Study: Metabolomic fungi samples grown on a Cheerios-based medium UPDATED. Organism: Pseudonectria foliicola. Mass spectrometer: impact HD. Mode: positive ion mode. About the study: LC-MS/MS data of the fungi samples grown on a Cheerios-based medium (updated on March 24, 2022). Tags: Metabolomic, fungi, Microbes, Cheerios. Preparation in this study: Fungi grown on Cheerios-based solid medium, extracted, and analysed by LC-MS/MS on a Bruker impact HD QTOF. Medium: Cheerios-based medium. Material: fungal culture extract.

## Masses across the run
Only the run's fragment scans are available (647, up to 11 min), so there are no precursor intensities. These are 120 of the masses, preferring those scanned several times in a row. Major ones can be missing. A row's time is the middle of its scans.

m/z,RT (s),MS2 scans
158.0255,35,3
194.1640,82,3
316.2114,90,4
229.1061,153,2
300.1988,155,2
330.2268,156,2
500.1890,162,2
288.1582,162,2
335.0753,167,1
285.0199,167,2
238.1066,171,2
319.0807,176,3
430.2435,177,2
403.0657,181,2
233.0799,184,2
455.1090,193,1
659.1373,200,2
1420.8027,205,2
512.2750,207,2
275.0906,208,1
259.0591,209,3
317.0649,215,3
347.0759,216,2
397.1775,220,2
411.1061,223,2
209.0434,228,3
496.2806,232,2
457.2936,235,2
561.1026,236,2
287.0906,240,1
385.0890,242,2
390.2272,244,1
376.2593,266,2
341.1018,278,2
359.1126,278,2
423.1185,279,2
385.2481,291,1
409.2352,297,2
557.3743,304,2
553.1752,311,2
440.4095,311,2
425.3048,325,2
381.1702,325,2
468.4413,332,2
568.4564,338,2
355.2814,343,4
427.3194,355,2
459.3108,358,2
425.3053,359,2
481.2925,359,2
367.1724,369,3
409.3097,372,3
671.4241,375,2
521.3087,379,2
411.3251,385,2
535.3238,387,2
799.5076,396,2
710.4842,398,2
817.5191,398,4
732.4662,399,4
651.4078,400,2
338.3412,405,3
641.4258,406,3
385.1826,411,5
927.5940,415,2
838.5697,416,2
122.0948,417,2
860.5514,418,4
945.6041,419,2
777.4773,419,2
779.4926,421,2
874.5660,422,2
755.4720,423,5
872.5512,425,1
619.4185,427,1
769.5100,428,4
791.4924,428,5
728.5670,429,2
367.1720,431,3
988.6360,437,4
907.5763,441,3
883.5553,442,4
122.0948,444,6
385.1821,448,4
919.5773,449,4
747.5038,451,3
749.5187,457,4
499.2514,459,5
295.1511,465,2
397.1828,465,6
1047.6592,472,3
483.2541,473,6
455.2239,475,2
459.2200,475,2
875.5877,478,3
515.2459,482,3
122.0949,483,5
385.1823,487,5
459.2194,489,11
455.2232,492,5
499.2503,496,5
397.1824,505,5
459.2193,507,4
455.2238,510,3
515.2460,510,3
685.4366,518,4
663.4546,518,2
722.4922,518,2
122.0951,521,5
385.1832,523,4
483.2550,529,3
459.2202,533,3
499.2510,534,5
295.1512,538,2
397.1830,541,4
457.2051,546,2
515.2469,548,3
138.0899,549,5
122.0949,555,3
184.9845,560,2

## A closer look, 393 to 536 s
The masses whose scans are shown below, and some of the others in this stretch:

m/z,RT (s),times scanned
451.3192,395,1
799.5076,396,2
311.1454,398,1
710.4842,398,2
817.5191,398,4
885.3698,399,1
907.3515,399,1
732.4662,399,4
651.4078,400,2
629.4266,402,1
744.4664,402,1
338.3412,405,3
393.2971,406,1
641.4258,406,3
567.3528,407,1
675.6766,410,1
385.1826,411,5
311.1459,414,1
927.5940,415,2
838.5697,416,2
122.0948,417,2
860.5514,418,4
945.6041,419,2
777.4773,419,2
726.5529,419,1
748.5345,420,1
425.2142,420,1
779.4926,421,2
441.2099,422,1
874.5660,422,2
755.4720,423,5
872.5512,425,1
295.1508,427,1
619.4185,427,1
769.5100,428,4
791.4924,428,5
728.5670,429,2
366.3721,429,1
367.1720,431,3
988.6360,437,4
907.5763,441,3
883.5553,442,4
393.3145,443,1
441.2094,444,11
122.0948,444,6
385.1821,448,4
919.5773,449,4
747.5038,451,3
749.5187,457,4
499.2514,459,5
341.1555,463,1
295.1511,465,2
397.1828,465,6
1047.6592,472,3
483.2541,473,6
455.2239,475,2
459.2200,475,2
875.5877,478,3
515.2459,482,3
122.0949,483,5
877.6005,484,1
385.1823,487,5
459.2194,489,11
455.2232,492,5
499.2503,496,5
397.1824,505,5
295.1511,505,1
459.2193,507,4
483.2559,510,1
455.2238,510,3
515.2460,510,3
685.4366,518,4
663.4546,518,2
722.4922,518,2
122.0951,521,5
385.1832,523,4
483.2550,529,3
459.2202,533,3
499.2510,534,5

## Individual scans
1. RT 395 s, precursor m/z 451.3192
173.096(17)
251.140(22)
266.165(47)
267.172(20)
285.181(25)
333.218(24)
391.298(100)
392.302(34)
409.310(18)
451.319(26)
Best ion formula, uncertain: C30H43O3+. (p = 0.81).
Fragment ions:
251.140: C18H19O+
266.165: C19H22O+•
267.172: C19H23O+
285.181: C19H25O2+
333.218: C24H29O+
391.298: C28H39O+
451.319: C30H43O3+ (precursor)

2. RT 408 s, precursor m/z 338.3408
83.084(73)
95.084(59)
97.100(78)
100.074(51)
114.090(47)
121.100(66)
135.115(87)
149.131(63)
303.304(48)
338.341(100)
The ion is C22H44NO+. (p = 1.00).
Fragment ions:
83.084: C6H11+
95.084: C7H11+
97.100: C7H13+
100.074: C5H10NO+
114.090: C6H12NO+
121.100: C9H13+
135.115: C10H15+
149.131: C11H17+
303.304: C22H39+
338.341: C22H44NO+ (precursor)

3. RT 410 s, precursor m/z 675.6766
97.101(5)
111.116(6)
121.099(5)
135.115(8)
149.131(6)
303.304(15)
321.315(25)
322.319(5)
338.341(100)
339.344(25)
The ion is C44H87N2O2+. (p = 0.99).
Fragment ions:
97.101: C7H13+
111.116: C8H15+
121.099: C9H13+
135.115: C10H15+
149.131: C11H17+
303.304: C22H39+
321.315: C22H41O+
338.341: C22H44NO+

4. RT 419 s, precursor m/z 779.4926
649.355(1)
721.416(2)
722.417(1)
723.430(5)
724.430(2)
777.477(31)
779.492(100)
Best ion formula, uncertain: C43H71O12+. A better scan would help confirm this.

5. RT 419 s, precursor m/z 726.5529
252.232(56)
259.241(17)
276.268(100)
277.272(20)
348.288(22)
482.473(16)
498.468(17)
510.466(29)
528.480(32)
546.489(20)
The ion is C41H76NO9+. A better scan would help confirm this.

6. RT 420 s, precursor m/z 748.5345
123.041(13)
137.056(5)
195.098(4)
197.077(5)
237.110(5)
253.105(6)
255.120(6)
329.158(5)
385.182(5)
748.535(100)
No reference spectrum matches. Candidate ion formulas, none certain: C41H75NNaO9+ 0.09.

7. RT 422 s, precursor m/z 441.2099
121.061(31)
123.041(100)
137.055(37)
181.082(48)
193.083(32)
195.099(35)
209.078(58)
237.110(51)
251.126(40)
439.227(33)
Likely formula C20H34O9 ([M+Na]+, ion C20H34NaO9+). A better scan would help confirm this. (p = 0.80).
Fragment ions:
121.061: C6H10NaO+
137.055: C6H10NaO2+
181.082: C8H14NaO3+
193.083: C11H13O3+
195.099: C11H15O3+
237.110: C13H17O4+
251.126: C14H19O4+

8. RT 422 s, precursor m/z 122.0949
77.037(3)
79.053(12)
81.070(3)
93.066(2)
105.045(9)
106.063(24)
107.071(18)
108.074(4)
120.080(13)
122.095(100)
Likely formula C8H11N ([M+H]+, ion C8H12N+). (p = 0.89).
Chance of each structure for C8H11N [M+H]+:
2,4,6-Trimethylpyridine, Cc1cc(C)nc(C)c1: 0.21
3,5-Xylidine, Cc1cc(C)cc(N)c1: 0.04
2,3-Xylidine, Cc1cccc(N)c1C: 0.03
2,4-Dimethylaniline, Cc1ccc(N)c(C)c1: 0.03
not listed: 0.69
Fragment ions:
79.053: C6H7+
81.070: C6H9+
106.063: C7H8N+
107.071: C7H9N+•
122.095: C8H12N+ (precursor)

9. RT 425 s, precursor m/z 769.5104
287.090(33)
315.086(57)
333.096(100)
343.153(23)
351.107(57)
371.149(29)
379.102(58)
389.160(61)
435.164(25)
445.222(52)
Best ion formula, uncertain: C42H73O12+. This ion alone may not settle the call. (p = 0.54).
Fragment ions:
287.090: C16H15O5+
315.086: C17H15O6+
333.096: C17H17O7+
343.153: C20H23O5+
351.107: C17H19O8+
389.160: C14H29O12+
445.222: C18H37O12+

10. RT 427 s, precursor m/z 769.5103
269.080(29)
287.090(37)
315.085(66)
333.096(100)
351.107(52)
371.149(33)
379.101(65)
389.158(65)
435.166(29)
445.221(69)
Best ion formula, uncertain: C42H73O12+. This ion alone may not settle the call. (p = 0.53).
Fragment ions:
269.080: C16H13O4+
287.090: C16H15O5+
315.085: C17H15O6+
333.096: C17H17O7+
351.107: C17H19O8+
379.101: C18H19O9+
389.158: C21H25O7+
445.221: C18H37O12+

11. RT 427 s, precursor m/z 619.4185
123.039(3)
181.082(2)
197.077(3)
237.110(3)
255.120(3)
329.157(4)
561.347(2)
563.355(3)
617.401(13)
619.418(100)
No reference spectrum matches. No confident formula. Losses from the precursor: C4H8 to 563.355.

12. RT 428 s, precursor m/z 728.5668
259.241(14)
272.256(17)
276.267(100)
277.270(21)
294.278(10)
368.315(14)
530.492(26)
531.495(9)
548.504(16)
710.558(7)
[M+H]+ of HexCer 35:2;O3, C41H77NO9. (p = 0.96).
Fragment ions:
259.241: C19H31+
272.256: C16H34NO2+
276.267: C19H34N+
294.278: C19H36NO+
368.315: C22H42NO3+
530.492: C35H64NO2+

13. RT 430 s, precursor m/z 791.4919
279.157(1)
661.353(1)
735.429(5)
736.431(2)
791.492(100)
Best ion formula, uncertain: C42H72NaO12+. A better scan would help confirm this.

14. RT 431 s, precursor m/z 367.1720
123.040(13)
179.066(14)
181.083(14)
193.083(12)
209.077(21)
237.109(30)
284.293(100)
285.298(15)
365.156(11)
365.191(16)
Best ion formula, uncertain: C17H28NaO7+. The call may need more than this one scan. Much of the strong signal is not assigned to this ion.

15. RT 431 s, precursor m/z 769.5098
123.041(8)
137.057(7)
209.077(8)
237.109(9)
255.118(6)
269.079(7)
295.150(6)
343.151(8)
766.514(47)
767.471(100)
Best ion formula, uncertain: C42H73O12+. This ion alone may not settle the call. Much of the strong signal is not assigned to this ion.

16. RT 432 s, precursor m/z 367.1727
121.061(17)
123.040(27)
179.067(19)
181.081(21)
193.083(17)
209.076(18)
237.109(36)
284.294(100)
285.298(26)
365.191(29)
Best ion formula, uncertain: C17H28NaO7+. The call may need more than this one scan. (p = 0.70).
Fragment ions:
121.061: C6H10NaO+
179.067: C8H12NaO3+
181.081: C8H14NaO3+
209.076: C9H14NaO4+

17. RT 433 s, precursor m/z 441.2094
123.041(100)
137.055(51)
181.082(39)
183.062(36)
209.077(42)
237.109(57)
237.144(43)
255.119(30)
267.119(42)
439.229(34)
Best ion formula, uncertain: C20H34NaO9+. A better scan would help confirm this. (p = 0.55).
Fragment ions:
137.055: C6H10NaO2+
181.082: C8H14NaO3+
183.062: C7H12NaO4+
209.077: C9H14NaO4+
237.144: C12H22NaO3+
255.119: C11H20NaO5+

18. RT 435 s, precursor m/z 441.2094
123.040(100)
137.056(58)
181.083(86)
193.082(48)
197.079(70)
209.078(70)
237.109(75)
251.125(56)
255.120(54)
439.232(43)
Best ion formula, uncertain: C20H34NaO9+. A better scan would help confirm this. (p = 0.80).
Fragment ions:
137.056: C6H10NaO2+
181.083: C10H13O3+
193.082: C9H14NaO3+
197.079: C10H13O4+
209.078: C11H13O4+
255.120: C13H19O5+

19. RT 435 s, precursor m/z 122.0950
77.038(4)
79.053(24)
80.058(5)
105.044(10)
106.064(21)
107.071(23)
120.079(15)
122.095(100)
Likely formula C8H11N ([M+H]+, ion C8H12N+). (p = 0.89).
Chance of each structure for C8H11N [M+H]+:
2,4,6-Trimethylpyridine, Cc1cc(C)nc(C)c1: 0.21
3,5-Xylidine, Cc1cc(C)cc(N)c1: 0.04
2,3-Xylidine, Cc1cccc(N)c1C: 0.03
2,4-Dimethylaniline, Cc1ccc(N)c(C)c1: 0.03
not listed: 0.69
Fragment ions:
77.038: C6H5+
79.053: C6H7+
106.064: C7H8N+
107.071: C7H9N+•
122.095: C8H12N+ (precursor)

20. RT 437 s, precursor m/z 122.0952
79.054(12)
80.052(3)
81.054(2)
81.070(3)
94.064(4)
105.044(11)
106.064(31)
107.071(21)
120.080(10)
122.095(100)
Likely formula C8H11N ([M+H]+, ion C8H12N+). (p = 0.89).
Chance of each structure for C8H11N [M+H]+:
2,4,6-Trimethylpyridine, Cc1cc(C)nc(C)c1: 0.21
3,5-Xylidine, Cc1cc(C)cc(N)c1: 0.04
2,3-Xylidine, Cc1cccc(N)c1C: 0.03
2,4-Dimethylaniline, Cc1ccc(N)c(C)c1: 0.03
not listed: 0.69
Fragment ions:
79.054: C6H7+
81.070: C6H9+
94.064: C6H8N+
106.064: C7H8N+
107.071: C7H9N+•
122.095: C8H12N+ (precursor)

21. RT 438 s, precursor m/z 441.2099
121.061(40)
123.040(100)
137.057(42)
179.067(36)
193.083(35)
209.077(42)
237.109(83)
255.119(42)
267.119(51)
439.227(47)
Likely formula C20H34O9 ([M+Na]+, ion C20H34NaO9+). A better scan would help confirm this. (p = 0.78).
Fragment ions:
121.061: C6H10NaO+
137.057: C6H10NaO2+
179.067: C8H12NaO3+
193.083: C9H14NaO3+
209.077: C9H14NaO4+

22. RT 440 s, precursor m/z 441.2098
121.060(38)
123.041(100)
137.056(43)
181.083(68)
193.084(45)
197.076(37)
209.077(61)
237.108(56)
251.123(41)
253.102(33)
Likely formula C20H34O9 ([M+Na]+, ion C20H34NaO9+). A better scan would help confirm this. (p = 0.79).
Fragment ions:
121.060: C6H10NaO+
137.056: C6H10NaO2+
181.083: C8H14NaO3+
193.084: C11H13O3+
197.076: C8H14NaO4+
209.077: C9H14NaO4+
237.108: C11H18NaO4+
251.123: C12H20NaO4+
253.102: C11H18NaO5+

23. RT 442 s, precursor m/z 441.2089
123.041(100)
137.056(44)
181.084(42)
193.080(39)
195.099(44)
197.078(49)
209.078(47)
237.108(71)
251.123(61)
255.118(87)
Likely formula C20H34O9 ([M+Na]+, ion C20H34NaO9+). A better scan would help confirm this. (p = 0.81).
Fragment ions:
137.056: C6H10NaO2+
181.084: C10H13O3+
195.099: C11H15O3+
209.078: C11H13O4+
237.108: C11H18NaO4+
251.123: C12H20NaO4+
255.118: C11H20NaO5+

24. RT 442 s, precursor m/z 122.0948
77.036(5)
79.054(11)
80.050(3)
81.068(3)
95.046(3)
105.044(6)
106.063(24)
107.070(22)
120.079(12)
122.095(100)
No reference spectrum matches. No confident formula. Losses from the precursor: C2H7N to 77.036. By mass alone: 107.070 C4H11O3+, 79.054 C6H7+.

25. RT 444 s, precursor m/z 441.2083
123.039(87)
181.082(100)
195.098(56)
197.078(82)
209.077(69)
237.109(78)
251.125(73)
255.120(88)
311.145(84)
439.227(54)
Likely formula C20H34O9 ([M+Na]+, ion C20H34NaO9+). A better scan would help confirm this. (p = 0.79).
Fragment ions:
181.082: C8H14NaO3+
195.098: C9H16NaO3+
209.077: C9H14NaO4+

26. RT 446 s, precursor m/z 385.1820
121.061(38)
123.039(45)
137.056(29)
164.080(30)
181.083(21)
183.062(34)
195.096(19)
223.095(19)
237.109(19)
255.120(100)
Best ion formula, uncertain: C17H30NaO8+. (p = 0.60).
Fragment ions:
121.061: C6H10NaO+
137.056: C6H10NaO2+
181.083: C8H14NaO3+
183.062: C7H12NaO4+
195.096: C9H16NaO3+
237.109: C11H18NaO4+

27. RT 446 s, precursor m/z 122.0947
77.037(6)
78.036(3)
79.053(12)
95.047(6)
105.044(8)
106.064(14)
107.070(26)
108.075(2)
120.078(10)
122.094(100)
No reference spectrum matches. No confident formula. Losses from the precursor: C2H7N to 77.037. By mass alone: 106.064 C7H8N+, 79.053 C6H7+, 77.037 C6H5+.

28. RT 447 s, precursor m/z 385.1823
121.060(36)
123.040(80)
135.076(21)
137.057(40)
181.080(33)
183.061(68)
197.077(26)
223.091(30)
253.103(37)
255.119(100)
Best ion formula, uncertain: C17H30NaO8+. (p = 0.60).
Fragment ions:
137.057: C6H10NaO2+
183.061: C7H12NaO4+
197.077: C8H14NaO4+
223.091: C10H16NaO4+
253.103: C11H18NaO5+

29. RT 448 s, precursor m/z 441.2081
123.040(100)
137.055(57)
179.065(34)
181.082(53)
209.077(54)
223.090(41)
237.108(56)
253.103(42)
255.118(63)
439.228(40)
Likely formula C20H34O9 ([M+Na]+, ion C20H34NaO9+). A better scan would help confirm this. (p = 0.79).
Fragment ions:
137.055: C6H10NaO2+
181.082: C8H14NaO3+
209.077: C9H14NaO4+
237.108: C11H18NaO4+
255.118: C11H20NaO5+

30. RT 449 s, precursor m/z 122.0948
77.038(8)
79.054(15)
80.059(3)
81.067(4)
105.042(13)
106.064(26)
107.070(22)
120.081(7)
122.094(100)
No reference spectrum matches. No confident formula. By mass alone: 120.081 C8H10N+, 107.070 C4H11O3+, 79.054 C6H7+, 77.038 C6H5+. Often a marker: 120.081 (phenylalanine immonium); isomers are possible.

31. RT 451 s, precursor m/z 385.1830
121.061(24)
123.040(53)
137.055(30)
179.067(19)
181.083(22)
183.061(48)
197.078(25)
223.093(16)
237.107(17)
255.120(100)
Best ion formula, uncertain: C17H30NaO8+. (p = 0.60).
Fragment ions:
121.061: C6H10NaO+
179.067: C8H12NaO3+
181.083: C10H13O3+
183.061: C7H12NaO4+
197.078: C8H14NaO4+
223.093: C10H16NaO4+
237.107: C11H18NaO4+

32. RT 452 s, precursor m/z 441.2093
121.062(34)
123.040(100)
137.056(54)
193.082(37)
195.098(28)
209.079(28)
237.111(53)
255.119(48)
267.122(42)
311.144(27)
Likely formula C20H34O9 ([M+Na]+, ion C20H34NaO9+). A better scan would help confirm this. (p = 0.80).
Fragment ions:
121.062: C6H10NaO+
137.056: C6H10NaO2+
193.082: C9H14NaO3+
195.098: C9H16NaO3+
209.079: C11H13O4+
237.111: C13H17O4+
255.119: C11H20NaO5+
267.122: C14H19O5+
311.144: C14H24NaO6+

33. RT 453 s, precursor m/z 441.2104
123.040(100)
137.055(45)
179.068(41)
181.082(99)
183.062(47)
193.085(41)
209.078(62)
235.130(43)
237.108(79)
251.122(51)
Likely formula C20H34O9 ([M+Na]+, ion C20H34NaO9+). A better scan would help confirm this. (p = 0.78).
Fragment ions:
179.068: C10H11O3+
181.082: C8H14NaO3+
183.062: C7H12NaO4+
193.085: C11H13O3+
237.108: C11H18NaO4+
251.122: C12H20NaO4+

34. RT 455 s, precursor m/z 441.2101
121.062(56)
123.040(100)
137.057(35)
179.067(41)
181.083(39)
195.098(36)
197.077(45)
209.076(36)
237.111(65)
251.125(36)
Likely formula C20H34O9 ([M+Na]+, ion C20H34NaO9+). A better scan would help confirm this. (p = 0.79).
Fragment ions:
121.062: C6H10NaO+
137.057: C6H10NaO2+
179.067: C8H12NaO3+
181.083: C8H14NaO3+
195.098: C9H16NaO3+
197.077: C8H14NaO4+
209.076: C9H14NaO4+
237.111: C13H17O4+

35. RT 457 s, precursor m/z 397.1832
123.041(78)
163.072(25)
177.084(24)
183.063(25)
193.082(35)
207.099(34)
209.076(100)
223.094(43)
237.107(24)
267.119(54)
Likely formula C18H30O8 ([M+Na]+, ion C18H30NaO8+). A better scan would help confirm this. (p = 0.83).
Fragment ions:
163.072: C8H12NaO2+
193.082: C9H14NaO3+
209.076: C9H14NaO4+
223.094: C12H15O4+
237.107: C11H18NaO4+

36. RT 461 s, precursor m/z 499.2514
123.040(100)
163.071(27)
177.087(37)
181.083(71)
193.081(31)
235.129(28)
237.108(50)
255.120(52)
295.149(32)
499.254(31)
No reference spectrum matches. Candidate ion formulas, none certain: C23H40NaO10+ 0.13.

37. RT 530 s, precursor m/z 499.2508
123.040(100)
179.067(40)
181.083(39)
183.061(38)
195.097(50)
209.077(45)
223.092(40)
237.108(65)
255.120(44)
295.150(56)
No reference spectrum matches. Candidate ion formulas, none certain: C23H40NaO10+ 0.16.

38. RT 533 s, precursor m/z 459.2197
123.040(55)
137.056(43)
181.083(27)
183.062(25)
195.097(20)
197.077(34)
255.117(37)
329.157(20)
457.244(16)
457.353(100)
Probably not a sample metabolite as such: magnesium adduct ion, MgC16H38N3O8Cl+. (p = 0.85)

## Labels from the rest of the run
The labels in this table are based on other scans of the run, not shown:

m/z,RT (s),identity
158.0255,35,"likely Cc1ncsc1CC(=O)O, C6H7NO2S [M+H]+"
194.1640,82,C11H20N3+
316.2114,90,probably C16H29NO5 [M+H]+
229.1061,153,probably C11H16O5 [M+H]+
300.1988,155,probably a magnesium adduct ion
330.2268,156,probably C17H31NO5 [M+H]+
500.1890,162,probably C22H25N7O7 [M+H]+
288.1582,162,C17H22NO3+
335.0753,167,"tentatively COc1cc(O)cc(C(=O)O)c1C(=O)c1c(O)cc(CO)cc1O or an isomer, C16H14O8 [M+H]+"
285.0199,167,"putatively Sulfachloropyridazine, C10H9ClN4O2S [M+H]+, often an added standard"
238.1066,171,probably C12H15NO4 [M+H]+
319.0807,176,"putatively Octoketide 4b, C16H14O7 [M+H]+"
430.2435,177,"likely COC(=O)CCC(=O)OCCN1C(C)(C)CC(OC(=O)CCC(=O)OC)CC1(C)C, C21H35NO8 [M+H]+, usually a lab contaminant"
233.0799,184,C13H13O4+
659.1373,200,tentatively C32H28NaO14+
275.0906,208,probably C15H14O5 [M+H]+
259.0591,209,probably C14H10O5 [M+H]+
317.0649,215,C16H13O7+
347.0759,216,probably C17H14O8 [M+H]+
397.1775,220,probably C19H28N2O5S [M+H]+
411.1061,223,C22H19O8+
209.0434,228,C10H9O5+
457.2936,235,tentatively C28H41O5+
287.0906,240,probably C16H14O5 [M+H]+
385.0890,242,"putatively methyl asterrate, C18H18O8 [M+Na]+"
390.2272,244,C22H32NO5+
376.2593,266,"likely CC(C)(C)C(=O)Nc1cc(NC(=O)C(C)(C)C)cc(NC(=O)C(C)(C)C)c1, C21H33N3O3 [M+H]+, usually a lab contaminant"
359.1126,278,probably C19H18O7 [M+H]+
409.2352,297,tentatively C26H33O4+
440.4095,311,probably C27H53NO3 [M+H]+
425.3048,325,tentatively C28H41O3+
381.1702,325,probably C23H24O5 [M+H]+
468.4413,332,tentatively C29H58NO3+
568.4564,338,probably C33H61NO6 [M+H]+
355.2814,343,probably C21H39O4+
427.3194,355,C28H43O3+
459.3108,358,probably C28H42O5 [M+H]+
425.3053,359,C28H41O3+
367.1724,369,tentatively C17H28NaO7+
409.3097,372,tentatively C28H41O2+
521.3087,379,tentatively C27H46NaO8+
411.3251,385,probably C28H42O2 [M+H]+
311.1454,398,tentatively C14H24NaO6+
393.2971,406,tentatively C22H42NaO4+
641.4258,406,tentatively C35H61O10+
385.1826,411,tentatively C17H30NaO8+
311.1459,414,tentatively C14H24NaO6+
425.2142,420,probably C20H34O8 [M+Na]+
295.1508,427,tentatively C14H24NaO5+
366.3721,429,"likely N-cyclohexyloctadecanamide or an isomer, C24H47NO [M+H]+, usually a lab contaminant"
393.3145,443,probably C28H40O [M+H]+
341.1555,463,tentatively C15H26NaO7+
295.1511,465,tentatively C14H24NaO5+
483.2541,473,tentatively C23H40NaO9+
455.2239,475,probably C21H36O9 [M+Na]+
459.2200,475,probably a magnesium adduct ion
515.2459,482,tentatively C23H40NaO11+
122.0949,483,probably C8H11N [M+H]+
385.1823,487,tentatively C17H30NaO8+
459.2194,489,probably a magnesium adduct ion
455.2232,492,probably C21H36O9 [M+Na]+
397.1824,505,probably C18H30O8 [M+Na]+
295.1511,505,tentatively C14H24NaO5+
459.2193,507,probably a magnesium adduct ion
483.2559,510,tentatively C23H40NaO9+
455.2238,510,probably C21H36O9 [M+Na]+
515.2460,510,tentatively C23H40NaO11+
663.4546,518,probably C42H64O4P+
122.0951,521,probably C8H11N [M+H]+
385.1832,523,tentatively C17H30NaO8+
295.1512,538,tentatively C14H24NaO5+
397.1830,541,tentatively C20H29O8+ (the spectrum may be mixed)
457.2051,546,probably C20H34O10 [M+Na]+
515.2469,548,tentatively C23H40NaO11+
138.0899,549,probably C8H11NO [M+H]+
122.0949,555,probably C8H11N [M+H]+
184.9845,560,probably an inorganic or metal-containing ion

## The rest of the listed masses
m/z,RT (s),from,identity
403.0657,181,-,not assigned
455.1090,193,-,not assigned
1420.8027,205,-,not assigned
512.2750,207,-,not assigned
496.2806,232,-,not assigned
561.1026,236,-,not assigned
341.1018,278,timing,probably [M+H-H2O]+ of the molecule that gives 359.1126 (C19H18O7)
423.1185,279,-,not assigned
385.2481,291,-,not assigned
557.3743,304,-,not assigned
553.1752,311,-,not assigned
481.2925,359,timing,probably [M+Na]+ of the molecule that gives 459.3108 (C28H42O5)
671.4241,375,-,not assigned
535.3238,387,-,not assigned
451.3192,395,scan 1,tentatively C30H43O3+
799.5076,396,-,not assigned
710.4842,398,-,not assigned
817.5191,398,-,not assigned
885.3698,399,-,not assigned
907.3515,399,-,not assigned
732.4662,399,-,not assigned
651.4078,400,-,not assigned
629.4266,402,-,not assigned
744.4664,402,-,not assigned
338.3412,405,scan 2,C22H44NO+
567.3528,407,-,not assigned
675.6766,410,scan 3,C44H87N2O2+
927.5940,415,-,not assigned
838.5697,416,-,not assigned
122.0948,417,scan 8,probably C8H11N [M+H]+
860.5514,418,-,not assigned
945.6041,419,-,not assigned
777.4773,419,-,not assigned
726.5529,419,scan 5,probably C41H76NO9+
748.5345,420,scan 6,not assigned
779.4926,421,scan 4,tentatively C43H71O12+
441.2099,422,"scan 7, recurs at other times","probably C20H34O9 [M+Na]+ (perhaps background, or a peak's tail)"
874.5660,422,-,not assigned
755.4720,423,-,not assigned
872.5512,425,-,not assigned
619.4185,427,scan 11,not assigned
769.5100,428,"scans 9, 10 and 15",tentatively C42H73O12+
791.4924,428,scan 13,tentatively C42H72NaO12+
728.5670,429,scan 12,"HexCer 35:2;O3, C41H77NO9 [M+H]+"
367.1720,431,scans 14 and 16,tentatively C17H28NaO7+ (the spectrum may be mixed)
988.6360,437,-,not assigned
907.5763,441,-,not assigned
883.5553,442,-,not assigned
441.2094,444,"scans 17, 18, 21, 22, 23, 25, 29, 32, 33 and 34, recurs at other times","probably C20H34O9 [M+Na]+ (perhaps background, or a peak's tail)"
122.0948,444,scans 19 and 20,probably C8H11N [M+H]+
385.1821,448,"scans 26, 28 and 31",tentatively C17H30NaO8+
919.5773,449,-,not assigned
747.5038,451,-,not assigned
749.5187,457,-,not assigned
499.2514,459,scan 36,not assigned
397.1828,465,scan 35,probably C18H30O8 [M+Na]+
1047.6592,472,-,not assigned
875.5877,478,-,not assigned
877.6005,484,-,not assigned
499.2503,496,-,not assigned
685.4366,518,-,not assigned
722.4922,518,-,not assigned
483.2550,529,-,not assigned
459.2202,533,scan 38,probably a magnesium adduct ion
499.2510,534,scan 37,not assigned

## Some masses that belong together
- At 278 s, 2 masses probably come from one molecule, C19H18O7: 359.1126 [M+H]+ and 341.1018 [M+H-H2O]+.
- At 358 s, 2 masses probably come from one molecule, C28H42O5: 459.3108 [M+H]+ and 481.2925 [M+Na]+.